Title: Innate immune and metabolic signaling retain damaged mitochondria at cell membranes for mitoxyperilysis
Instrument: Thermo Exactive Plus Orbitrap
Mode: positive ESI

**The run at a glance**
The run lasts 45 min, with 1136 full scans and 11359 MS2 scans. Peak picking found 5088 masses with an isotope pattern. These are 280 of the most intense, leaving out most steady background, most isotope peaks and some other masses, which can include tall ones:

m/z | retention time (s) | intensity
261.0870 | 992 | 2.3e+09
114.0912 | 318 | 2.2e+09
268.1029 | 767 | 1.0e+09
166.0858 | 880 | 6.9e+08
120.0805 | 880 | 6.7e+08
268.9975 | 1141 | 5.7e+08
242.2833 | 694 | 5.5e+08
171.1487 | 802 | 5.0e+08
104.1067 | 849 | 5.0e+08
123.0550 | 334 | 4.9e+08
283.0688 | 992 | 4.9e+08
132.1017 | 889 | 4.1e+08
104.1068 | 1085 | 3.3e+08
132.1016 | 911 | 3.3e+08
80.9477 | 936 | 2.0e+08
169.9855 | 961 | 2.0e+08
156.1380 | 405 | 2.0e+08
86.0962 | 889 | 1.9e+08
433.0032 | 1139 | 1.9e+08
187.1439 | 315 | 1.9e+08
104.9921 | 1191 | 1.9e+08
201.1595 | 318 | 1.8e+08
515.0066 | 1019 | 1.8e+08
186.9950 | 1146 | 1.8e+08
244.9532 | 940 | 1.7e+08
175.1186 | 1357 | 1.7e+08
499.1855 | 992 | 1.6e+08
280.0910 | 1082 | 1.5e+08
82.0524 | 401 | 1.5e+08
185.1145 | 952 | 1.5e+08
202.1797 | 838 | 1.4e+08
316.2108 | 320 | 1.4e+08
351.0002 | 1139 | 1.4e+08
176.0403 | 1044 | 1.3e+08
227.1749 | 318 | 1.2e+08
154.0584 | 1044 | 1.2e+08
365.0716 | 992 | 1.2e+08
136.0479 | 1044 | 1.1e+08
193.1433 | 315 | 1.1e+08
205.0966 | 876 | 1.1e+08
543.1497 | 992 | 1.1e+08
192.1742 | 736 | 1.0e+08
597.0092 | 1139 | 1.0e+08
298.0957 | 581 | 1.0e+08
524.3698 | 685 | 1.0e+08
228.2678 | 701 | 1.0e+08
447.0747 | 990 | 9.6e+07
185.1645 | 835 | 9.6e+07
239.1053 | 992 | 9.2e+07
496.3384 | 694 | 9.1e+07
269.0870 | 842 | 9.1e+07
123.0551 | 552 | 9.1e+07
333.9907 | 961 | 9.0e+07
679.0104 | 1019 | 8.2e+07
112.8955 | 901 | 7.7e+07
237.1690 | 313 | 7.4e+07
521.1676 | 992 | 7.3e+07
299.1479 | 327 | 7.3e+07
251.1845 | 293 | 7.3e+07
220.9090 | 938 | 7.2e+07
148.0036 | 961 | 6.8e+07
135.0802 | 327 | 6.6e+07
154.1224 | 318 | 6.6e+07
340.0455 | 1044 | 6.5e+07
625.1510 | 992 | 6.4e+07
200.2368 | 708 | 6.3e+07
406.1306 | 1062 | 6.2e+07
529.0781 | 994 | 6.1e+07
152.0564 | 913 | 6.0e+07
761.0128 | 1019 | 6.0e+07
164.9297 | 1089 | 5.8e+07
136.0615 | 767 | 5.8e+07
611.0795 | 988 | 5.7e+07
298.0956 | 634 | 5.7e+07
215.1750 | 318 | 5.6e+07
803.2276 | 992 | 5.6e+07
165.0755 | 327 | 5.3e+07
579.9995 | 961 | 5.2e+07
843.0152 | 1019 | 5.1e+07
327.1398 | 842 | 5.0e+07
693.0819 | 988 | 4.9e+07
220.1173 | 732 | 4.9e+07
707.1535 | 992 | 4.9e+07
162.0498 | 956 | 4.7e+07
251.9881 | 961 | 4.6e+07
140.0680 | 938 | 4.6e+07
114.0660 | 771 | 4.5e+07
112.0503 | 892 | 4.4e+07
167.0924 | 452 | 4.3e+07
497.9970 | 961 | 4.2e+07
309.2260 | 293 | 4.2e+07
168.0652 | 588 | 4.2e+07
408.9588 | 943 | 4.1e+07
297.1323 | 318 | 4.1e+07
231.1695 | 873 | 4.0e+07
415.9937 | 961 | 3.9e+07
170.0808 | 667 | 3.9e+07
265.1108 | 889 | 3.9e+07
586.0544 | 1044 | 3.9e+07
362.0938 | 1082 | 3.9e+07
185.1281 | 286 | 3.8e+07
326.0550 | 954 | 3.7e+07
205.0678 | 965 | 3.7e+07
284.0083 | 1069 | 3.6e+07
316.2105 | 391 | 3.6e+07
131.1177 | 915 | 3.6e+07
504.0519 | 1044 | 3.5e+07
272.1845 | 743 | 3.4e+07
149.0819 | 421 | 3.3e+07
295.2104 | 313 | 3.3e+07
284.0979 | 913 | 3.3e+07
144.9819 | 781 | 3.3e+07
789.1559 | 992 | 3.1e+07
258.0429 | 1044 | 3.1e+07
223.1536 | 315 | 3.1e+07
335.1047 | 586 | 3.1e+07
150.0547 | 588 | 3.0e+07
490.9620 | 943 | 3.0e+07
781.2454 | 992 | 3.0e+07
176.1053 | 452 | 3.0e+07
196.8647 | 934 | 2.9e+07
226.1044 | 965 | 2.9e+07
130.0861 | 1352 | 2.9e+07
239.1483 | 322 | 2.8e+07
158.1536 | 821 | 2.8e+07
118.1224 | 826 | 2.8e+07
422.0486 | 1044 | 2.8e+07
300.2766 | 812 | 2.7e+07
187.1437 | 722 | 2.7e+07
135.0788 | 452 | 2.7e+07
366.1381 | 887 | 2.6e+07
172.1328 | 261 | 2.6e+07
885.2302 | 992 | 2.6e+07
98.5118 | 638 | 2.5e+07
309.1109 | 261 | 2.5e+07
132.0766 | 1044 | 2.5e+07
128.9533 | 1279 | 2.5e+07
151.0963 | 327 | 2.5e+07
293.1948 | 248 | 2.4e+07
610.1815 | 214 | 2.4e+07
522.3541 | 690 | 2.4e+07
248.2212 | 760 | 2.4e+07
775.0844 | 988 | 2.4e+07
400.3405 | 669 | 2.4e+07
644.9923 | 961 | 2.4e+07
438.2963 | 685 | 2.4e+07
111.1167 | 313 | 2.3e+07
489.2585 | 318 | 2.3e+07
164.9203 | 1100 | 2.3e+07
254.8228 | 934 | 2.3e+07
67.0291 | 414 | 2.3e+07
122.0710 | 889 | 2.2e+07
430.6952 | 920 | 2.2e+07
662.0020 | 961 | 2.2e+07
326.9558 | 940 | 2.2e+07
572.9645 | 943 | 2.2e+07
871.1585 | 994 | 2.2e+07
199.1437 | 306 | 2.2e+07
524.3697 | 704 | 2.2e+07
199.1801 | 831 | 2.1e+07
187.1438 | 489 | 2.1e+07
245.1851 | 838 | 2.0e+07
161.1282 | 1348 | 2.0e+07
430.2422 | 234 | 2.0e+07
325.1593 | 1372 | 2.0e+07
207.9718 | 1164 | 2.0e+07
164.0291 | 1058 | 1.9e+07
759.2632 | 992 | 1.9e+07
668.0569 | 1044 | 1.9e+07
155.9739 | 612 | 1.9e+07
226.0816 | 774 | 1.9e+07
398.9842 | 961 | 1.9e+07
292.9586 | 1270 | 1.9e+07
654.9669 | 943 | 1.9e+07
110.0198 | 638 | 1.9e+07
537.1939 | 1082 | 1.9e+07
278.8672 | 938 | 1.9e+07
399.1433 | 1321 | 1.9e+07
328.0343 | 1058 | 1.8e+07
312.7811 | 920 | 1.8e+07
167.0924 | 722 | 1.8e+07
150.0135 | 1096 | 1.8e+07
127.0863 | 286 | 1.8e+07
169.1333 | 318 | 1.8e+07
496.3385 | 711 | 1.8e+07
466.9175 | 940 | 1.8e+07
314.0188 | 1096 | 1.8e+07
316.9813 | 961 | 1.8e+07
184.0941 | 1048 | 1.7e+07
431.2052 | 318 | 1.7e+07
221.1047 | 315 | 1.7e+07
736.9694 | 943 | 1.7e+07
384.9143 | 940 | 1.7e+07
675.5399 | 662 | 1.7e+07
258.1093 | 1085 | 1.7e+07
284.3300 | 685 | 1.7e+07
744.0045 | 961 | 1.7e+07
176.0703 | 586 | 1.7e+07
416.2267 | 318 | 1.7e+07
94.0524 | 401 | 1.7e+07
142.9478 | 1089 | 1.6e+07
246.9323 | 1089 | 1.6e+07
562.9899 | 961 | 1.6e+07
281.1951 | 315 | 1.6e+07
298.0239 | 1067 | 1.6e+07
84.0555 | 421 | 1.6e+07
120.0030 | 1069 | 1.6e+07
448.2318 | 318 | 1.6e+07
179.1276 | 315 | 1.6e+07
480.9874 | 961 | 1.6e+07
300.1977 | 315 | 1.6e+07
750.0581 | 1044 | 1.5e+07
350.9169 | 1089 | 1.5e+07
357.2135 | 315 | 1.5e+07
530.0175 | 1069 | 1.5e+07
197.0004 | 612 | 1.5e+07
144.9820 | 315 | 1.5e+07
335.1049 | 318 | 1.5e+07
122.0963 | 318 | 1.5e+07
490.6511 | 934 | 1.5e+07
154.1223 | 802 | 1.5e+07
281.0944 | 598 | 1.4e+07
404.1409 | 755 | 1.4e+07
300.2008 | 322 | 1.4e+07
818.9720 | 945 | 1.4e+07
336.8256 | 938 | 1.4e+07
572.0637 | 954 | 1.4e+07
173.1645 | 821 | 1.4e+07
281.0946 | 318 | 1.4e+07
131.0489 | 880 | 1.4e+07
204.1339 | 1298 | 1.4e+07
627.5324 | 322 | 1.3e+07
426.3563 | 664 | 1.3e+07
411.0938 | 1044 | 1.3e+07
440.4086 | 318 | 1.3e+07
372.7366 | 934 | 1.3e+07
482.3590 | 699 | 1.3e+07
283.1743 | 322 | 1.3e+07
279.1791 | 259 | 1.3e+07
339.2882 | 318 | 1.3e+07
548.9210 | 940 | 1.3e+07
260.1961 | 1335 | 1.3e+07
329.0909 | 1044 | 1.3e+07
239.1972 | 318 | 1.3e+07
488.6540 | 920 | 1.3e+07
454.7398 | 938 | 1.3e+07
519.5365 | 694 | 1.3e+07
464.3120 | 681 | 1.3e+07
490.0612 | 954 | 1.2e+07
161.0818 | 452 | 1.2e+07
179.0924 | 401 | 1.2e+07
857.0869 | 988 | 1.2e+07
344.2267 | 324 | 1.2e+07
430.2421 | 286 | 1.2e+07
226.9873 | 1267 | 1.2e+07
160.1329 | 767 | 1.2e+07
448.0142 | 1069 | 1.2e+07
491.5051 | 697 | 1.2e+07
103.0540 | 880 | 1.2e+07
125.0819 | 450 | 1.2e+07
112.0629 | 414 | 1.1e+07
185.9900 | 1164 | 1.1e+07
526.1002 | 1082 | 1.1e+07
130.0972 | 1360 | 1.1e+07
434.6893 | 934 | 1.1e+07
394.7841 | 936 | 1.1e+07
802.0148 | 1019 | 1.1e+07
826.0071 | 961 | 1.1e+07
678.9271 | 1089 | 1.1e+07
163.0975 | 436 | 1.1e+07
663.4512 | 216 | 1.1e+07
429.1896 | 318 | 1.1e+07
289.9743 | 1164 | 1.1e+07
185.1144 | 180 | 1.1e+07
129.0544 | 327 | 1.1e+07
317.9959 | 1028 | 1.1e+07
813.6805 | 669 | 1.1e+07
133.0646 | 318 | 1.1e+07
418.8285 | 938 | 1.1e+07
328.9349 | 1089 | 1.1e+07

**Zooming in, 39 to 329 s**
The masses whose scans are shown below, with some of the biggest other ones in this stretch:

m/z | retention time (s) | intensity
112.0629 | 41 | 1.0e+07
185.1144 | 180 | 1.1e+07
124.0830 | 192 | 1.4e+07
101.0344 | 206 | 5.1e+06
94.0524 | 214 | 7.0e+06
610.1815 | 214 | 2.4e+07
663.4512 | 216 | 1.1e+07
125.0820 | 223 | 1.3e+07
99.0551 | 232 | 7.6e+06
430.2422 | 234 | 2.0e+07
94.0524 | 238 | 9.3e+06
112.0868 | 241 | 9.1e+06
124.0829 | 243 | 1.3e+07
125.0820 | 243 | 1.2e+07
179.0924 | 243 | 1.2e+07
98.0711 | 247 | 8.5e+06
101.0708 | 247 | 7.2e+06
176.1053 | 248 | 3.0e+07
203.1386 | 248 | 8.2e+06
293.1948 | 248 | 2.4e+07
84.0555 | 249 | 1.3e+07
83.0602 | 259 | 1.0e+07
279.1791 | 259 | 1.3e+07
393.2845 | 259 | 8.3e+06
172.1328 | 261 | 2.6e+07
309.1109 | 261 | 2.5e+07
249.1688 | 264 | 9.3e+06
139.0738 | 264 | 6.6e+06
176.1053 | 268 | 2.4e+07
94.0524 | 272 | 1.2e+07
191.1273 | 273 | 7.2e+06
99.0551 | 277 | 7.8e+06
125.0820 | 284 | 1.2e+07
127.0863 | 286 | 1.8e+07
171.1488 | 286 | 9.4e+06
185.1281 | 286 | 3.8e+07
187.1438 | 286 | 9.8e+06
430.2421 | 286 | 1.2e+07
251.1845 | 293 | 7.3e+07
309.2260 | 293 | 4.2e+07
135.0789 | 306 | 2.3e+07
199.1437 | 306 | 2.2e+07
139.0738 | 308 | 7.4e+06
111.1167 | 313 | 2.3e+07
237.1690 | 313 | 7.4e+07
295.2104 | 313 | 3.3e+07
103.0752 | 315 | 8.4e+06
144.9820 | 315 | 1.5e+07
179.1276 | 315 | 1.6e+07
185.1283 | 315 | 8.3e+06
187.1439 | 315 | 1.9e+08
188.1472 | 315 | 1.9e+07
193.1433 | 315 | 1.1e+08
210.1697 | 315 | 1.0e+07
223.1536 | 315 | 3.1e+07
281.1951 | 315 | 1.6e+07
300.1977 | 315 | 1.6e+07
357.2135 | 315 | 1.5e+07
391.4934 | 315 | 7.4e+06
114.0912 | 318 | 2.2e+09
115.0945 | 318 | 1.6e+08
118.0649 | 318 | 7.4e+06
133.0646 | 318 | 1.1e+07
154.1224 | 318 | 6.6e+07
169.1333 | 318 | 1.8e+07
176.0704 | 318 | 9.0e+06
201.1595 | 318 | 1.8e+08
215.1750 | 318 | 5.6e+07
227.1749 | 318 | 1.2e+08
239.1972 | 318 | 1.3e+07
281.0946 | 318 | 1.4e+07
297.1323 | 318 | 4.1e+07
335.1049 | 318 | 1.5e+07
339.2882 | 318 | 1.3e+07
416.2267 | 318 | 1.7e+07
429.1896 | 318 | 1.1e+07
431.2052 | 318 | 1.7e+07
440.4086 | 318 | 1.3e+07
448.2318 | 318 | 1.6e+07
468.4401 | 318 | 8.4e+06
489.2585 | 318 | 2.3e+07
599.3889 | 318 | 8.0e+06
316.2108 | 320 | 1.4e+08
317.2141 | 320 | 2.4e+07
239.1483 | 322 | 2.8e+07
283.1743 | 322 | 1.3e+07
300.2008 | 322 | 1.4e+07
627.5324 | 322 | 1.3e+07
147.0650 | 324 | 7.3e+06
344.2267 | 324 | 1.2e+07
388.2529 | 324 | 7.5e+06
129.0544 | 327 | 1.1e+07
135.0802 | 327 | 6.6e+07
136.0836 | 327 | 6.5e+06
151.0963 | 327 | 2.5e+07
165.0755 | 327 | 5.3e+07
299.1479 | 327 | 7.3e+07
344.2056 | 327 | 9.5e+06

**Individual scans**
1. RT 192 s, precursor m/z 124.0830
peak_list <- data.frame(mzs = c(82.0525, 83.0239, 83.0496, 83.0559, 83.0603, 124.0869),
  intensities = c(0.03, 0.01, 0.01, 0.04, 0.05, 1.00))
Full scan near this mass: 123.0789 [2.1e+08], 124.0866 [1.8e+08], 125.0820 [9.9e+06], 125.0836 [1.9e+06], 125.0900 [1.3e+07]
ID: Not annotated. The spectrum may be mixed.

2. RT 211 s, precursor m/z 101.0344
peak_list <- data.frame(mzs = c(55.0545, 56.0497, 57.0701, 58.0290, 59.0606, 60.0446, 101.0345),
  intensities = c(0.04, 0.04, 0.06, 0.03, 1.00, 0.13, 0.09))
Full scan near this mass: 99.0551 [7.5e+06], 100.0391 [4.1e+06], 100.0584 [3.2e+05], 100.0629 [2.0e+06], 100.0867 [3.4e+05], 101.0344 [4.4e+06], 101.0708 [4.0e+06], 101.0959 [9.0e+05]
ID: No annotation. The spectrum may be mixed.

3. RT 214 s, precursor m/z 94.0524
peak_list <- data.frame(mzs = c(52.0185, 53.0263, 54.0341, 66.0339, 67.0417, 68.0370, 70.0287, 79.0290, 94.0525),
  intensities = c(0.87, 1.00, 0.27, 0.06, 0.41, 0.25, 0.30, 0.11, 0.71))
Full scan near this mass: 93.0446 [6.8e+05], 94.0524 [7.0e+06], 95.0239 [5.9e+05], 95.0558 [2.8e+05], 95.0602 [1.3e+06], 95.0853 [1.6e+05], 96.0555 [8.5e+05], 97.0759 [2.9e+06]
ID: Losses from the precursor: HCN to 67.0417. Fragments with one fitting formula: 79.0290 C4H3N2+, 66.0339 C4H4N+, 54.0341 C3H4N+, 52.0185 C3H2N+.

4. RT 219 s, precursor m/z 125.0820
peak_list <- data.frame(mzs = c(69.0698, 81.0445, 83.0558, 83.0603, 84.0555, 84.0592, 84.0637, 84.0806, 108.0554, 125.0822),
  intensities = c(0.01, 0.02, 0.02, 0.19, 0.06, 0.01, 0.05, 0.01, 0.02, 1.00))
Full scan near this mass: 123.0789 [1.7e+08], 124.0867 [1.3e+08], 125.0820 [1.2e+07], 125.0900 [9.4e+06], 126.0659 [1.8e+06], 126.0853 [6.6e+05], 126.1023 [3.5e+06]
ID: Ranked ion formulas (unconfirmed): C5H9N4+, score 0.86. If right, neutral C5H8N4, [M+H]+. Under C5H9N4+: fragment formulas: 108.0554 C5H6N3+, 84.0555 C3H6N3+, 83.0603 C4H7N2+, 81.0445 C4H5N2+. The spectrum may be mixed.

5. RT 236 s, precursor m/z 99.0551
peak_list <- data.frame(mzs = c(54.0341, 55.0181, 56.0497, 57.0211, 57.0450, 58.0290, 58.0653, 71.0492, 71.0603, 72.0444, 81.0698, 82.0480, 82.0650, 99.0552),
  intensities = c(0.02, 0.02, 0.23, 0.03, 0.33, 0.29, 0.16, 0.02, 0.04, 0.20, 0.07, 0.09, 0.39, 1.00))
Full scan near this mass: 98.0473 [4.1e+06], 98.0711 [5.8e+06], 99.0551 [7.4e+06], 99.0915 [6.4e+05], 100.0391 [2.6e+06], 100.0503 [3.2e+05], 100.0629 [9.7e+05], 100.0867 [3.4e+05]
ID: The ion is C4H7N2O+.
Fragment ions:
  54.0341 = C3H4N+ (CH3NO lost)
  55.0181 = C3H3O+ (CH4N2 lost)
  56.0497 = C3H6N+ (HNCO lost)
  57.0450 = C2H5N2+ (C2H2O lost)
  58.0290 = C2H4NO+ (C2H3N lost)
  71.0603 = C3H7N2+ (CO lost)
  72.0444 = C3H6NO+ (HCN lost)
  99.0552 = C4H7N2O+ (precursor)

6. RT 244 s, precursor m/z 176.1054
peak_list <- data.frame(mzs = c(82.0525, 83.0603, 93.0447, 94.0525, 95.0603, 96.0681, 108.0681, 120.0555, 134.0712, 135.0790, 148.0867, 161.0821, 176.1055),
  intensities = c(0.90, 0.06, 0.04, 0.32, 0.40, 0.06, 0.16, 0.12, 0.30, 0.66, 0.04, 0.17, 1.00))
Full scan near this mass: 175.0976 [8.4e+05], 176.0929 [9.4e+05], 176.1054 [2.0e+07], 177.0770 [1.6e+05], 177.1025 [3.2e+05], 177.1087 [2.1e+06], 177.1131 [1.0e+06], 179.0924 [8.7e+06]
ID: Fragments with one fitting formula: 161.0821 C8H9N4+, 134.0712 C7H8N3+, 120.0555 C6H6N3+.

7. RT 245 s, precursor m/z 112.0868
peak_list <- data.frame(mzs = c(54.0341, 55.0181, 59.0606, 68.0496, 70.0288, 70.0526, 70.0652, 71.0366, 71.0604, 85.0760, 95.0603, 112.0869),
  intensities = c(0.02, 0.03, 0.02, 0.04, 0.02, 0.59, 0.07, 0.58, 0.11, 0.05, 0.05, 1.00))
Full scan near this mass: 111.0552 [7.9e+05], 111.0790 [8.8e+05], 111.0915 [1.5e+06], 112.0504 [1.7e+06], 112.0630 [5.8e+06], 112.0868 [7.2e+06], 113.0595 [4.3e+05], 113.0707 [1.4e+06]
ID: C5H10N3+; most likely C5H9N3 as [M+H]+. No structure assigned. The spectrum may be mixed.
Fragment ions:
  59.0606 = C2H7N2+ (C3H3N lost)
  68.0496 = C4H6N+ (CH4N2 lost)
  70.0652 = C4H8N+ (CH2N2 lost)
  71.0604 = C3H7N2+ (C2H3N lost)
  85.0760 = C4H9N2+ (HCN lost)
  95.0603 = C5H7N2+ (NH3 lost)
  112.0869 = C5H10N3+ (precursor)

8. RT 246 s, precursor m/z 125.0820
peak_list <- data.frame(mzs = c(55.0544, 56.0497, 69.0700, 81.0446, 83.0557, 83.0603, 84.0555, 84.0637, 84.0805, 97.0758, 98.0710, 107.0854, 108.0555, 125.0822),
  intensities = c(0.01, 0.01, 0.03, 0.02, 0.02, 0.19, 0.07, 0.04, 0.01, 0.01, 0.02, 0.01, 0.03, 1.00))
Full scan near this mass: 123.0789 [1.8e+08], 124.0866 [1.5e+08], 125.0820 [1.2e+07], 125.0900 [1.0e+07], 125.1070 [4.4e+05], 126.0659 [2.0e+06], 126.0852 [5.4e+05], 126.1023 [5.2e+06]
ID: Ranked ion formulas (unconfirmed): C5H9N4+, score 0.92. If right, neutral C5H8N4, [M+H]+. Under C5H9N4+: fragment formulas: 108.0555 C5H6N3+, 98.0710 C4H8N3+, 84.0555 C3H6N3+, 83.0603 C4H7N2+, 81.0446 C4H5N2+, 56.0497 C3H6N+. The spectrum may be mixed.

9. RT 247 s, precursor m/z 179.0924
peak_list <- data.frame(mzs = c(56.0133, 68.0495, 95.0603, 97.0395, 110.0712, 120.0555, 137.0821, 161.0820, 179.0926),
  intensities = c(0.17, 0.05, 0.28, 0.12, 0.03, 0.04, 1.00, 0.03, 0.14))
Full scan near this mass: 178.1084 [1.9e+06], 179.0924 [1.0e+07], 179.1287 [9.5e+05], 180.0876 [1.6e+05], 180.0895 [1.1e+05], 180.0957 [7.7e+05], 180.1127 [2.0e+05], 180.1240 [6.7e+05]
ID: The ion is C8H11N4O+.
Fragment ions:
  56.0133 = C2H2NO+
  68.0495 = C4H6N+
  95.0603 = C5H7N2+ (C3H4N2O lost)
  97.0395 = C4H5N2O+ (C4H6N2 lost)
  120.0555 = C6H6N3+ (C2H5NO lost)
  137.0821 = C6H9N4+ (C2H2O lost)
  179.0926 = C8H11N4O+ (precursor)

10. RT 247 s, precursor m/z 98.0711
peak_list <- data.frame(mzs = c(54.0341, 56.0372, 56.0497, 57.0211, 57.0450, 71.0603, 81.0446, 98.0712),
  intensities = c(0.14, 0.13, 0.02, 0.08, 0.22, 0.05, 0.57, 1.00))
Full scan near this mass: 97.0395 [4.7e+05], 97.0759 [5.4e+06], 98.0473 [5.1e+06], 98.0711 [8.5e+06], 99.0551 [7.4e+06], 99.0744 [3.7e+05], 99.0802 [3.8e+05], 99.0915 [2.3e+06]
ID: The ion is C4H8N3+.
Fragment ions:
  54.0341 = C3H4N+ (CH4N2 lost)
  57.0450 = C2H5N2+ (C2H3N lost)
  71.0603 = C3H7N2+ (HCN lost)
  81.0446 = C4H5N2+ (NH3 lost)
  98.0712 = C4H8N3+ (precursor)

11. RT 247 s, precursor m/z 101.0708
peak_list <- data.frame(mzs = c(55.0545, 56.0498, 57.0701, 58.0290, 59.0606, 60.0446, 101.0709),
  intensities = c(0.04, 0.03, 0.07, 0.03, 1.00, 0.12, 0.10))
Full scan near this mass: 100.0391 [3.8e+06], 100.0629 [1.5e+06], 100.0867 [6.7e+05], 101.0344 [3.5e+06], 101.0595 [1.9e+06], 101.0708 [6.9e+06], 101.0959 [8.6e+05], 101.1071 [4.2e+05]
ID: C4H9N2O+; most likely C4H8N2O as [M+H]+. No structure assigned. Class: Carboxylic acids and derivatives.
Structure candidates for C4H8N2O [M+H]+, most likely first:
  N-(1-aminoethylidene)acetamide, CC(=O)N=C(C)N, p=14%
  N-(methyliminomethyl)acetamide, CN=CNC(C)=O, p=5%
  none of these, p=81%
Fragment ions:
  59.0606 = C2H7N2+ (C2H2O lost)
  60.0446 = C2H6NO+ (C2H3N lost)
  101.0709 = C4H9N2O+ (precursor)

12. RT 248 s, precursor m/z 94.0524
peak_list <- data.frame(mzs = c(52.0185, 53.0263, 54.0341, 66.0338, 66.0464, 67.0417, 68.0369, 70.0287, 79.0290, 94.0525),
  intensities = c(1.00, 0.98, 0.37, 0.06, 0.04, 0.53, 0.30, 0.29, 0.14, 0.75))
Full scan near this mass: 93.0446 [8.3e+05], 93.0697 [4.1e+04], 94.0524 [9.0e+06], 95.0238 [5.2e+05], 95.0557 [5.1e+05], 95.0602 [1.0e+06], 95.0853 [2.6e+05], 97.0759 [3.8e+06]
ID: Losses from the precursor: HCN to 67.0417. Fragments with one fitting formula: 79.0290 C4H3N2+, 66.0338 C4H4N+, 54.0341 C3H4N+, 52.0185 C3H2N+.

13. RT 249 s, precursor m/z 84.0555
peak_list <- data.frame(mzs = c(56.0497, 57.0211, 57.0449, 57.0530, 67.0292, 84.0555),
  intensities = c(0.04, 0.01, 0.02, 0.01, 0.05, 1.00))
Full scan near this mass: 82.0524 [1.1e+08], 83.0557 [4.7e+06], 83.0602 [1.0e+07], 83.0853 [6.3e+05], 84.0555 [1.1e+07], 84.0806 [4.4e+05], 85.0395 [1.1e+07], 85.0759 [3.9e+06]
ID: The ion is C3H6N3+.
Fragment ions:
  57.0449 = C2H5N2+ (HCN lost)
  67.0292 = C3H3N2+ (NH3 lost)
  84.0555 = C3H6N3+ (precursor)

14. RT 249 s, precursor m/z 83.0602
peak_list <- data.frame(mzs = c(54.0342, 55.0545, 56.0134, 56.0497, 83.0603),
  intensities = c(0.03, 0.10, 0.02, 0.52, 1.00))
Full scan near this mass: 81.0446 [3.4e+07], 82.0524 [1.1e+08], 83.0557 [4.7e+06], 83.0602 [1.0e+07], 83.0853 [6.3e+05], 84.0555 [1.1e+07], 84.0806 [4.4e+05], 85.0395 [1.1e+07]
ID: The ion is C4H7N2+.
Fragment ions:
  54.0342 = C3H4N+ (CH3N lost)
  56.0497 = C3H6N+ (HCN lost)
  83.0603 = C4H7N2+ (precursor)

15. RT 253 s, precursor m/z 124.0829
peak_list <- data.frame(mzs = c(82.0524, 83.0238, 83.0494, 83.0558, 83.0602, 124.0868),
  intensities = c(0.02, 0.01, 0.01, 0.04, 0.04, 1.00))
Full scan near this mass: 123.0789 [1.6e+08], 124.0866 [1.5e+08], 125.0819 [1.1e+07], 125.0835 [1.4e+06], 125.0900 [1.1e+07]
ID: Unknown. The spectrum may be mixed.

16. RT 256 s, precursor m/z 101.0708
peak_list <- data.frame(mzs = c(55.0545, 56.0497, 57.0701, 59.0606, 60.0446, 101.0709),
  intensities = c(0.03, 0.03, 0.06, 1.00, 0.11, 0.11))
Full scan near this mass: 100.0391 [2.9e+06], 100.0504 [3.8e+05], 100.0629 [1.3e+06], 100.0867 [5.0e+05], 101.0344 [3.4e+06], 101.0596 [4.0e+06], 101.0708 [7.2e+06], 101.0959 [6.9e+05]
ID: C4H9N2O+; most likely C4H8N2O as [M+H]+. No structure assigned. The spectrum may be mixed.
Fragment ions:
  59.0606 = C2H7N2+ (C2H2O lost)
  60.0446 = C2H6NO+ (C2H3N lost)
  101.0709 = C4H9N2O+ (precursor)

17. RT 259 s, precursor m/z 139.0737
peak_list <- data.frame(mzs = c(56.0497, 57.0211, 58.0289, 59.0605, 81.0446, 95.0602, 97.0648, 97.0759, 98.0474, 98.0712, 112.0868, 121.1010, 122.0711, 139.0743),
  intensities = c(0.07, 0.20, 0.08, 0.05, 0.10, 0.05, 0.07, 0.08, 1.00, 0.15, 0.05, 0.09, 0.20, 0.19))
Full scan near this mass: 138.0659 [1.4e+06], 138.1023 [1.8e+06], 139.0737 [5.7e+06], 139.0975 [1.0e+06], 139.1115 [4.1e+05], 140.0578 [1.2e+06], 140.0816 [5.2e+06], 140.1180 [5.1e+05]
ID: Fragments with one fitting formula: 122.0711 C6H8N3+, 98.0712 C4H8N3+, 97.0759 C5H9N2+, 97.0648 C6H9O+, 95.0602 C5H7N2+, 81.0446 C4H5N2+, 59.0605 C2H7N2+.

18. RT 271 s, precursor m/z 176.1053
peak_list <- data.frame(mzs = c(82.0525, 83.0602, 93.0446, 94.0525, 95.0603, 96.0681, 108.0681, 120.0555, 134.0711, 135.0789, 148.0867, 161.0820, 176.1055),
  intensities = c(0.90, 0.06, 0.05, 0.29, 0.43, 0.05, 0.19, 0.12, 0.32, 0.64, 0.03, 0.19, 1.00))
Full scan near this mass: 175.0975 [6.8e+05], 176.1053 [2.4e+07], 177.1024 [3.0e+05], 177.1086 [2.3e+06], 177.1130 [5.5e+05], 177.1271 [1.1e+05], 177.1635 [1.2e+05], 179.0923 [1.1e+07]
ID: Fragments with one fitting formula: 161.0820 C8H9N4+, 134.0711 C7H8N3+, 120.0555 C6H6N3+.

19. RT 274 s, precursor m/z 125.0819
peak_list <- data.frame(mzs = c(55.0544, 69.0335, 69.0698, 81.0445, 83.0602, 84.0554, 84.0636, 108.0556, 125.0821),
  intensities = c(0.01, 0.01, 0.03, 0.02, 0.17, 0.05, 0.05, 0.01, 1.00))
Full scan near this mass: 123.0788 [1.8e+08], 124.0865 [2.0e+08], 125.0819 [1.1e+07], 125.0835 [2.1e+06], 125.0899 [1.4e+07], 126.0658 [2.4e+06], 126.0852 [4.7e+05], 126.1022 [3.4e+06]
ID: Fragments with one fitting formula: 108.0556 C5H6N3+, 84.0554 C3H6N3+, 83.0602 C4H7N2+, 81.0445 C4H5N2+, 69.0698 C5H9+, 69.0335 C4H5O+, 55.0544 C4H7+. The spectrum may be mixed.

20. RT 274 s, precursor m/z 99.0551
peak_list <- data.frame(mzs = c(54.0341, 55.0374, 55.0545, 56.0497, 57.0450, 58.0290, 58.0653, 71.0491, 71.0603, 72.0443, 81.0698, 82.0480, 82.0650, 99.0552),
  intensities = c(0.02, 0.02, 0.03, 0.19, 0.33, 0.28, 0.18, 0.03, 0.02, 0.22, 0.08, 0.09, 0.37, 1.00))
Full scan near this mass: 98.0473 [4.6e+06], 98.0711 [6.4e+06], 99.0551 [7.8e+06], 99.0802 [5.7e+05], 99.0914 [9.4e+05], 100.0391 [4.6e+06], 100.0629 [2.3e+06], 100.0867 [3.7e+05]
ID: The ion is C4H7N2O+.
Fragment ions:
  54.0341 = C3H4N+ (CH3NO lost)
  56.0497 = C3H6N+ (HNCO lost)
  57.0450 = C2H5N2+ (C2H2O lost)
  58.0290 = C2H4NO+ (C2H3N lost)
  71.0603 = C3H7N2+ (CO lost)
  72.0443 = C3H6NO+ (HCN lost)
  99.0552 = C4H7N2O+ (precursor)

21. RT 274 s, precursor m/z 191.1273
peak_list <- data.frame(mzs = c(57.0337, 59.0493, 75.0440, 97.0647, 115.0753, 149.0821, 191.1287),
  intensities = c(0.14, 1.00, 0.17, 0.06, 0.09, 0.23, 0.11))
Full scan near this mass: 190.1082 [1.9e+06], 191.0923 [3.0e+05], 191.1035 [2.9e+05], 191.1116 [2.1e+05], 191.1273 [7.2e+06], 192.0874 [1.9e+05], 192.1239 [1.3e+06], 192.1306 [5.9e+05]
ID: C9H19O4+; most likely C9H18O4 as [M+H]+. No structure assigned.
Fragment ions:
  57.0337 = C3H5O+
  59.0493 = C3H7O+
  75.0440 = C3H7O2+
  97.0647 = C6H9O+
  115.0753 = C6H11O2+ (C3H8O2 lost)
  191.1287 = C9H19O4+ (precursor)

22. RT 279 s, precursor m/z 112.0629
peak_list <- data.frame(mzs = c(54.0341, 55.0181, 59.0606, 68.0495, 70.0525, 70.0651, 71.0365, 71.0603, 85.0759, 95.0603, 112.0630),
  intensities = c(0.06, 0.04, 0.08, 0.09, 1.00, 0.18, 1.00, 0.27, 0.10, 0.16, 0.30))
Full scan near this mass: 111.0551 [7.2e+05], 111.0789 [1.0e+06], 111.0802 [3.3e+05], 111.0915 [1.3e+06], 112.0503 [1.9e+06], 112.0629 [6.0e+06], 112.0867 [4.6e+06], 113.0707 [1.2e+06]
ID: Losses from the precursor: C2H2O to 70.0525. Fragments with one fitting formula: 95.0603 C5H7N2+, 71.0603 C3H7N2+, 70.0651 C4H8N+, 68.0495 C4H6N+, 59.0606 C2H7N2+, 54.0341 C3H4N+. The spectrum may be mixed.

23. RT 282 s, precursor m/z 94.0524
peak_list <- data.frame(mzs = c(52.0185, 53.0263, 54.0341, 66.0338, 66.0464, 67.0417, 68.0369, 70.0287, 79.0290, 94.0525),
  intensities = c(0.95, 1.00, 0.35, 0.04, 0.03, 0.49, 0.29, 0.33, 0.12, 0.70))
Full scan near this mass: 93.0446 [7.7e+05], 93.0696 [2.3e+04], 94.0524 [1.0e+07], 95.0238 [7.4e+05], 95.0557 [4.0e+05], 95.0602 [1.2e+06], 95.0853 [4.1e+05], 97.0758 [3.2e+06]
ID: Losses from the precursor: HCN to 67.0417. Fragments with one fitting formula: 79.0290 C4H3N2+, 54.0341 C3H4N+, 52.0185 C3H2N+.

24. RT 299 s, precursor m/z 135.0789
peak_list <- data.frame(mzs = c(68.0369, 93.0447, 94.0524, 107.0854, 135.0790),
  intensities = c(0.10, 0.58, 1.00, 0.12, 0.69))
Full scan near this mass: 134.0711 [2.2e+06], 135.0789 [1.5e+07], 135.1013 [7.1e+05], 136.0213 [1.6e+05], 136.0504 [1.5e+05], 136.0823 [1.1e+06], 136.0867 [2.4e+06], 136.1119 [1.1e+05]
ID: Losses from the precursor: CO to 107.0854. Fragments with one fitting formula: 107.0854 C8H11+, 93.0447 C5H5N2+.

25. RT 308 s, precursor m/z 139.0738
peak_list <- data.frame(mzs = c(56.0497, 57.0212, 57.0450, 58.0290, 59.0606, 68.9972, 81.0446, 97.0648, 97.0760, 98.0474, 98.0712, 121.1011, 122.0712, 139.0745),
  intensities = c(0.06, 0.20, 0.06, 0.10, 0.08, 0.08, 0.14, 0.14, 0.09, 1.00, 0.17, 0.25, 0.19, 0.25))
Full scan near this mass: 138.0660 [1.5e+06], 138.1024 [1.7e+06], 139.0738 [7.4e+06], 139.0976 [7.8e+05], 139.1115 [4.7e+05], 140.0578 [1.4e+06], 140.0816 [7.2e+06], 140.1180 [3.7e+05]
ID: Fragments with one fitting formula: 122.0712 C6H8N3+, 98.0712 C4H8N3+, 97.0760 C5H9N2+, 97.0648 C6H9O+, 81.0446 C4H5N2+, 59.0606 C2H7N2+.

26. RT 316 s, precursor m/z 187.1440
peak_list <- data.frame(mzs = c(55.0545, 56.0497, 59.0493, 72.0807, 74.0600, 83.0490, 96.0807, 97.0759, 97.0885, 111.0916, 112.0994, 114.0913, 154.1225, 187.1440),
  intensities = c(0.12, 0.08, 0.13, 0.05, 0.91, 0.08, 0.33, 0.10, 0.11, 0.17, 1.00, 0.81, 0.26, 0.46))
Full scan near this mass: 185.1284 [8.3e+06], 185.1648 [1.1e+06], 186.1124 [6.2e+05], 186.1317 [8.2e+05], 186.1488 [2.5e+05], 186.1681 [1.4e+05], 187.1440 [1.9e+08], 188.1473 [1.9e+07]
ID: C9H19N2O2+; most likely C9H18N2O2 as [M+H]+. No structure assigned.
Structure candidates for C9H18N2O2 [M+H]+, most likely first:
  CC1(C)CC(=NO)CC(C)(C)N1O, p=25%
  5-ethyl-3-hydroxy-2,2,4,4-tetramethyl-1-oxidoimidazol-1-ium, CCC1=[N+]([O-])C(C)(C)N(O)C1(C)C, p=11%
  3-hydroxy-2,2,4,4,6-pentamethyl-1-oxido-5H-pyrimidin-1-ium, CC1=[N+]([O-])C(C)(C)N(O)C(C)(C)C1, p=7%
  CC1=[N+]([O-])C(C)C(C)N(O)C1(C)C, p=5%
  none of these, p=52%
Fragment ions:
  55.0545 = C4H7+
  56.0497 = C3H6N+
  59.0493 = C3H7O+
  72.0807 = C4H10N+
  74.0600 = C3H8NO+
  83.0490 = C5H7O+
  96.0807 = C6H10N+ (C3H9NO2 lost)
  97.0759 = C5H9N2+ (C4H10O2 lost)
  111.0916 = C6H11N2+ (C3H8O2 lost)
  114.0913 = C6H12NO+ (C3H7NO lost)
  187.1440 = C9H19N2O2+ (precursor)

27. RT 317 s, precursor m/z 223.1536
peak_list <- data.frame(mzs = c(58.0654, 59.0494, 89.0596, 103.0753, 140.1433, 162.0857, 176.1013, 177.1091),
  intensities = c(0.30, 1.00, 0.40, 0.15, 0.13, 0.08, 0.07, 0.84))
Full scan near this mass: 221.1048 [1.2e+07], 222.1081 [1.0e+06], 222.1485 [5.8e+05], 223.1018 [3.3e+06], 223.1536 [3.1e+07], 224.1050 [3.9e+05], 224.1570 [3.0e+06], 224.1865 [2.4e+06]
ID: [M+H]+ of C10H22O5; a weak lead is Tetraglyme, COCCOCCOCCOCCOC or something close to it.
Structure candidates for C10H22O5 [M+H]+, most likely first:
  Tetraglyme, COCCOCCOCCOCCOC, p=34%
  none of these, p=66%
Fragment ions:
  59.0494 = C3H7O+
  89.0596 = C4H9O2+
  103.0753 = C5H11O2+

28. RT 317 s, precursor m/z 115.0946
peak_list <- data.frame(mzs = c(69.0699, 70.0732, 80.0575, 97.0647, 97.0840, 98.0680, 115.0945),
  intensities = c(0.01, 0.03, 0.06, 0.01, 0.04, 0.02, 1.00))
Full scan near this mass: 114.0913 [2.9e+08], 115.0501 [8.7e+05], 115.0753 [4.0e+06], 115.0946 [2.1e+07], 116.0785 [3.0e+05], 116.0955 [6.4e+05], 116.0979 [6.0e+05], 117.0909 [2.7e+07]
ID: Tentative composition C6H12NO+. What was isolated is the M+1 isotope of that ion.

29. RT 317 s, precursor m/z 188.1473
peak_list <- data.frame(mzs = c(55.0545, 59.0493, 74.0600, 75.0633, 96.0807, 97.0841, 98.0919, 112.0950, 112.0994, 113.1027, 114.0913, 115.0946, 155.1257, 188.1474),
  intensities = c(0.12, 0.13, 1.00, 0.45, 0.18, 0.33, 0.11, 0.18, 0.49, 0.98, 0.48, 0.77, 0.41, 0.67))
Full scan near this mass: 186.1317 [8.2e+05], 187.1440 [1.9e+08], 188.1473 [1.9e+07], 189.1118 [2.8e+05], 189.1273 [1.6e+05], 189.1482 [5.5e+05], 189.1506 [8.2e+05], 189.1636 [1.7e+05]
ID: The ion is C9H19N2O2+. What was isolated is the M+1 isotope of that ion.

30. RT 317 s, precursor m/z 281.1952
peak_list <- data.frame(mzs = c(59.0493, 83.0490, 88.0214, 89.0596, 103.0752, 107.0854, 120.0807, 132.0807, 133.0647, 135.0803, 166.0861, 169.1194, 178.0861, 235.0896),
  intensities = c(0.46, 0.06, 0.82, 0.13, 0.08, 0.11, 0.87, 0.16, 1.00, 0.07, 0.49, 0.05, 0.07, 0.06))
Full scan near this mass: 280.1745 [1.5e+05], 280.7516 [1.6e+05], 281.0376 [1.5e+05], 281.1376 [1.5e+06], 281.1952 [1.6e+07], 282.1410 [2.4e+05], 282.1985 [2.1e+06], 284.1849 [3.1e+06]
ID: Fragments with one fitting formula: 135.0803 C9H11O+, 132.0807 C9H10N+, 120.0807 C8H10N+, 107.0854 C8H11+, 103.0752 C5H11O2+, 89.0596 C4H9O2+, 83.0490 C5H7O+, 59.0493 C3H7O+.

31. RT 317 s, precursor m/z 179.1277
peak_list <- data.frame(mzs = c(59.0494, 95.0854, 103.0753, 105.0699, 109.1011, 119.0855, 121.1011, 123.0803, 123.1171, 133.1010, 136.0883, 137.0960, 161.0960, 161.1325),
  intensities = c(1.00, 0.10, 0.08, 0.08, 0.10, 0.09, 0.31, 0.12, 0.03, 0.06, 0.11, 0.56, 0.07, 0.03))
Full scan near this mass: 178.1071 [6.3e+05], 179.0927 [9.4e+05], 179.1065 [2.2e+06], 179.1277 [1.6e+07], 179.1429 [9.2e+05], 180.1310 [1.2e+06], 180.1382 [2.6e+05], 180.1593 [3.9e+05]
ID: C8H19O4+; most likely C8H18O4 as [M+H]+. No structure assigned.

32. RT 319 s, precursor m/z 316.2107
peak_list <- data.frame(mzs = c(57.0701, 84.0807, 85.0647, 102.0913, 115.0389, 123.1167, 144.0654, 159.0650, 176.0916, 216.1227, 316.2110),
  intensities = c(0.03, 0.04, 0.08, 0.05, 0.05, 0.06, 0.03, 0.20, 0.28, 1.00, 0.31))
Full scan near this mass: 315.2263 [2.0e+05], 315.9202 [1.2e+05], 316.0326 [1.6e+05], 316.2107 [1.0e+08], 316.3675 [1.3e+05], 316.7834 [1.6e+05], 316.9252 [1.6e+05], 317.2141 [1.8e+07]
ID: Tentatively COC(=O)CCC(=O)OCCN1C(C)(C)CC(O)CC1(C)C (C16H29NO5, [M+H]+).
Structure candidates for C16H29NO5 [M+H]+, most likely first:
  COC(=O)CCC(=O)OCCN1C(C)(C)CC(O)CC1(C)C, p=66%
  C=C(CC(=O)OC)OOCCN1C(C)(C)CC(O)CC1(C)C, p=6%
  COC(=O)CCC(=O)OCCN1C(C)(C)CCC(O)C1(C)C, p=3%
  none of these, p=25%
Fragment ions:
  85.0647 = C5H9O+
  102.0913 = C5H12NO+
  115.0389 = C5H7O3+
  123.1167 = C9H15+
  159.0650 = C7H11O4+
  176.0916 = C7H14NO4+
  216.1227 = C10H18NO4+
  316.2110 = C16H30NO5+ (precursor)

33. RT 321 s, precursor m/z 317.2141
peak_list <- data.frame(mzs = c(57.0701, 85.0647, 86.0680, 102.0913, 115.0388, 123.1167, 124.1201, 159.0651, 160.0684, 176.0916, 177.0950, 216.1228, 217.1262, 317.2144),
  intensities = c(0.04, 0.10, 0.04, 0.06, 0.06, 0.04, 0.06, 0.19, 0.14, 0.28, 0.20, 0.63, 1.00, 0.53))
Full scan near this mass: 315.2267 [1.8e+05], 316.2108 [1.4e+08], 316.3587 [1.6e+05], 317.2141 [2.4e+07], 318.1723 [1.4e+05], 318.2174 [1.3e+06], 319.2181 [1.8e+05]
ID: The ion is C16H30NO5+. What was isolated is the M+1 isotope of that ion.

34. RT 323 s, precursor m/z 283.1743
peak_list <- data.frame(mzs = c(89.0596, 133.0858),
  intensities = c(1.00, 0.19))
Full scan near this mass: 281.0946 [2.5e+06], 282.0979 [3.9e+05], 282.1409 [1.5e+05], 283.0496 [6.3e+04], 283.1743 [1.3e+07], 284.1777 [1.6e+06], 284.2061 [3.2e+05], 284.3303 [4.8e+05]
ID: Likely Hexaethylene glycol, OCCOCCOCCOCCOCCOCCO or a close isomer (C12H26O7, [M+H]+). Class: Organooxygen compounds.
Structure candidates for C12H26O7 [M+H]+, most likely first:
  Hexaethylene glycol, OCCOCCOCCOCCOCCOCCO, p=42%
  none of these, p=58%
Fragment ions:
  89.0596 = C4H9O2+
  133.0858 = C6H13O3+

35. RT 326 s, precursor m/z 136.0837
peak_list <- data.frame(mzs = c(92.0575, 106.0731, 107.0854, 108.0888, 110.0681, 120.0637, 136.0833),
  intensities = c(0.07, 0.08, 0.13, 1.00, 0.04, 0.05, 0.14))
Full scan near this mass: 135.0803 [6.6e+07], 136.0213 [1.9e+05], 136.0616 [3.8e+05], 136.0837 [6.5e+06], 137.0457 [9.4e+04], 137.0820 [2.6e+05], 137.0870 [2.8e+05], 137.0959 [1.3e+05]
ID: Tentative composition C9H11O+. What was isolated is the M+1 isotope of that ion.

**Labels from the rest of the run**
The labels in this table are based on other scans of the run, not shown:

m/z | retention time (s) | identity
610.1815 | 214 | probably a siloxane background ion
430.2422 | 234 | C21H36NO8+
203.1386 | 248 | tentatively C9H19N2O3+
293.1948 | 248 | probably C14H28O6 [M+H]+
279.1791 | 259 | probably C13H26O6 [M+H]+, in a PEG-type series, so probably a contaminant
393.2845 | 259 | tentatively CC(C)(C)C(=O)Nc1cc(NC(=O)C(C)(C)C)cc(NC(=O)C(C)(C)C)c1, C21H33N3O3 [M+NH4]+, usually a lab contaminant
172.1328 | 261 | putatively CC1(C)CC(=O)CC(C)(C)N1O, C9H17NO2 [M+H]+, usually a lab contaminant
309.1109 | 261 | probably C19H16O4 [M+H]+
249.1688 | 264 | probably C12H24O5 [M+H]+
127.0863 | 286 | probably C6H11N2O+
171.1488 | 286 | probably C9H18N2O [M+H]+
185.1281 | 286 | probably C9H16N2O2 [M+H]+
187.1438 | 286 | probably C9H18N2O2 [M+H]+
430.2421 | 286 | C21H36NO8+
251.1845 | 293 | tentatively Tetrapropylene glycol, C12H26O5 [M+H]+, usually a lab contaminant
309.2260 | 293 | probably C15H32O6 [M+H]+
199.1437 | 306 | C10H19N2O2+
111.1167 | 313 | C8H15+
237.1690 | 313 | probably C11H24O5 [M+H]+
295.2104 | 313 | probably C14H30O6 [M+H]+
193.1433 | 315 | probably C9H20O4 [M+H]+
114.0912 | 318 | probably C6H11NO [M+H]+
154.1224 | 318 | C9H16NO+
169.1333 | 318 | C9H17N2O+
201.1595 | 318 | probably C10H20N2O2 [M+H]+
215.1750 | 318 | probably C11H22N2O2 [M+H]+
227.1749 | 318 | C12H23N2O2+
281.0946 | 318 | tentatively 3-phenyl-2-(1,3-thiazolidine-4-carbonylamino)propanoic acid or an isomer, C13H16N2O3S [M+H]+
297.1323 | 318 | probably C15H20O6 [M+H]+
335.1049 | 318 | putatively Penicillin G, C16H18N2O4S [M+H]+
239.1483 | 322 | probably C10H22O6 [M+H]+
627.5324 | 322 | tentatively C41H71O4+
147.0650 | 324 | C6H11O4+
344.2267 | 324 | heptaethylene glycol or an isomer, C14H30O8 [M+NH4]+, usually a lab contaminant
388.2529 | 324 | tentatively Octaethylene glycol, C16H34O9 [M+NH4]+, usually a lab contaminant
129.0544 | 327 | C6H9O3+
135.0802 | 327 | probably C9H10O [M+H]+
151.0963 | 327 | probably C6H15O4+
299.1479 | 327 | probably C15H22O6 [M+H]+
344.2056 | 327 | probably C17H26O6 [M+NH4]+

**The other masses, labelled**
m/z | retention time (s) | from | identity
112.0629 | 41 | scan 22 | unassigned
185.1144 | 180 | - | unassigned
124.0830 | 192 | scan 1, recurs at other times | unassigned (perhaps background, or a peak's tail)
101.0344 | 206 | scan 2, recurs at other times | unassigned (perhaps background, or a peak's tail)
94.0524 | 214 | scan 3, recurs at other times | unassigned (perhaps background, or a peak's tail)
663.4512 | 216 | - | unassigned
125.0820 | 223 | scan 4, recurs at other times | unassigned (perhaps background, or a peak's tail)
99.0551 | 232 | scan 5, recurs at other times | C4H7N2O+ (perhaps background, or a peak's tail)
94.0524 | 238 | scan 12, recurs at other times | unassigned (perhaps background, or a peak's tail)
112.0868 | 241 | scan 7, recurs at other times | probably C5H9N3 [M+H]+ (the spectrum may be mixed) (perhaps background, or a peak's tail)
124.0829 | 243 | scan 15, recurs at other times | unassigned (perhaps background, or a peak's tail)
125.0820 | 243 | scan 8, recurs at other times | unassigned (perhaps background, or a peak's tail)
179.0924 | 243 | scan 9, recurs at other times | C8H11N4O+ (perhaps background, or a peak's tail)
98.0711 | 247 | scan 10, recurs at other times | C4H8N3+ (perhaps background, or a peak's tail)
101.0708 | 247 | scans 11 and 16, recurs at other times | probably C4H8N2O [M+H]+ (perhaps background, or a peak's tail)
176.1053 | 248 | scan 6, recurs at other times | unassigned (perhaps background, or a peak's tail)
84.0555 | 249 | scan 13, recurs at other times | C3H6N3+ (perhaps background, or a peak's tail)
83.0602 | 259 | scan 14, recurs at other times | C4H7N2+ (perhaps background, or a peak's tail)
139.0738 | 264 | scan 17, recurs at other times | unassigned (perhaps background, or a peak's tail)
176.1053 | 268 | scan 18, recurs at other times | unassigned (perhaps background, or a peak's tail)
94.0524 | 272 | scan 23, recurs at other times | unassigned (perhaps background, or a peak's tail)
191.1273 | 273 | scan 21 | probably C9H18O4 [M+H]+, in a PEG-type series, so probably a contaminant
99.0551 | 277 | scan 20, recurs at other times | C4H7N2O+ (perhaps background, or a peak's tail)
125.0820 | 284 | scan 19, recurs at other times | unassigned (perhaps background, or a peak's tail)
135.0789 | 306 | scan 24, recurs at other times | unassigned (perhaps background, or a peak's tail)
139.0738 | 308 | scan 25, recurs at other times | unassigned (perhaps background, or a peak's tail)
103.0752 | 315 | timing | probably an in-source fragment of the molecule that gives 223.1536 (tentatively Tetraglyme or an isomer), usually a lab contaminant
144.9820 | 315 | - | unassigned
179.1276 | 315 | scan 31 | probably C8H18O4 [M+H]+
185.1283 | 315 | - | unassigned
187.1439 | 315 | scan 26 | probably C9H18N2O2 [M+H]+
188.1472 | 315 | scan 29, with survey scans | probably an isotope peak of 187.1439
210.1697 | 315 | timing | probably [M+NH4]+ of the molecule that gives 193.1433 (C9H20O4)
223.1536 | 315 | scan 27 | tentatively Tetraglyme or an isomer, C10H22O5 [M+H]+, usually a lab contaminant
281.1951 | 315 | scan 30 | unassigned
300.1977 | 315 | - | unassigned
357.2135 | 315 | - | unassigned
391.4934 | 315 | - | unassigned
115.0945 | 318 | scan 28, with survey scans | probably an isotope peak of 114.0912
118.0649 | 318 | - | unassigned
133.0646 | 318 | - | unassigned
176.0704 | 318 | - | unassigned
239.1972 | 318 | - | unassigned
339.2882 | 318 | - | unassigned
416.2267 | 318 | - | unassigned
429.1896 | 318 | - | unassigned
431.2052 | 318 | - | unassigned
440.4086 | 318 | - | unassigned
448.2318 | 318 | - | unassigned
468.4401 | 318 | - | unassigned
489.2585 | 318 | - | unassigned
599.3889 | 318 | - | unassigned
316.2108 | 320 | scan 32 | tentatively COC(=O)CCC(=O)OCCN1C(C)(C)CC(O)CC1(C)C, C16H29NO5 [M+H]+, usually a lab contaminant
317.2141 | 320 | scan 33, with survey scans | probably an isotope peak of 316.2108
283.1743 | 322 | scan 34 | likely Hexaethylene glycol or an isomer, C12H26O7 [M+H]+, usually a lab contaminant
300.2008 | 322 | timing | probably [M+NH4]+ of the molecule that gives 283.1743 (likely Hexaethylene glycol or an isomer), usually a lab contaminant
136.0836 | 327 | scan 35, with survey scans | probably an isotope peak of 135.0802
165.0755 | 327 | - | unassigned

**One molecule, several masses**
- At 315 s, 2 masses probably come from one molecule, tentatively Tetraglyme or an isomer (C10H22O5), usually a lab contaminant: 223.1536 [M+H]+ and 103.0752 fragment.
- At 315 s, 2 masses probably come from one molecule, C9H20O4: 193.1433 [M+H]+ and 210.1697 [M+NH4]+.
- At 322 s, 2 masses probably come from one molecule, likely Hexaethylene glycol or an isomer (C12H26O7), usually a lab contaminant: 283.1743 [M+H]+ and 300.2008 [M+NH4]+.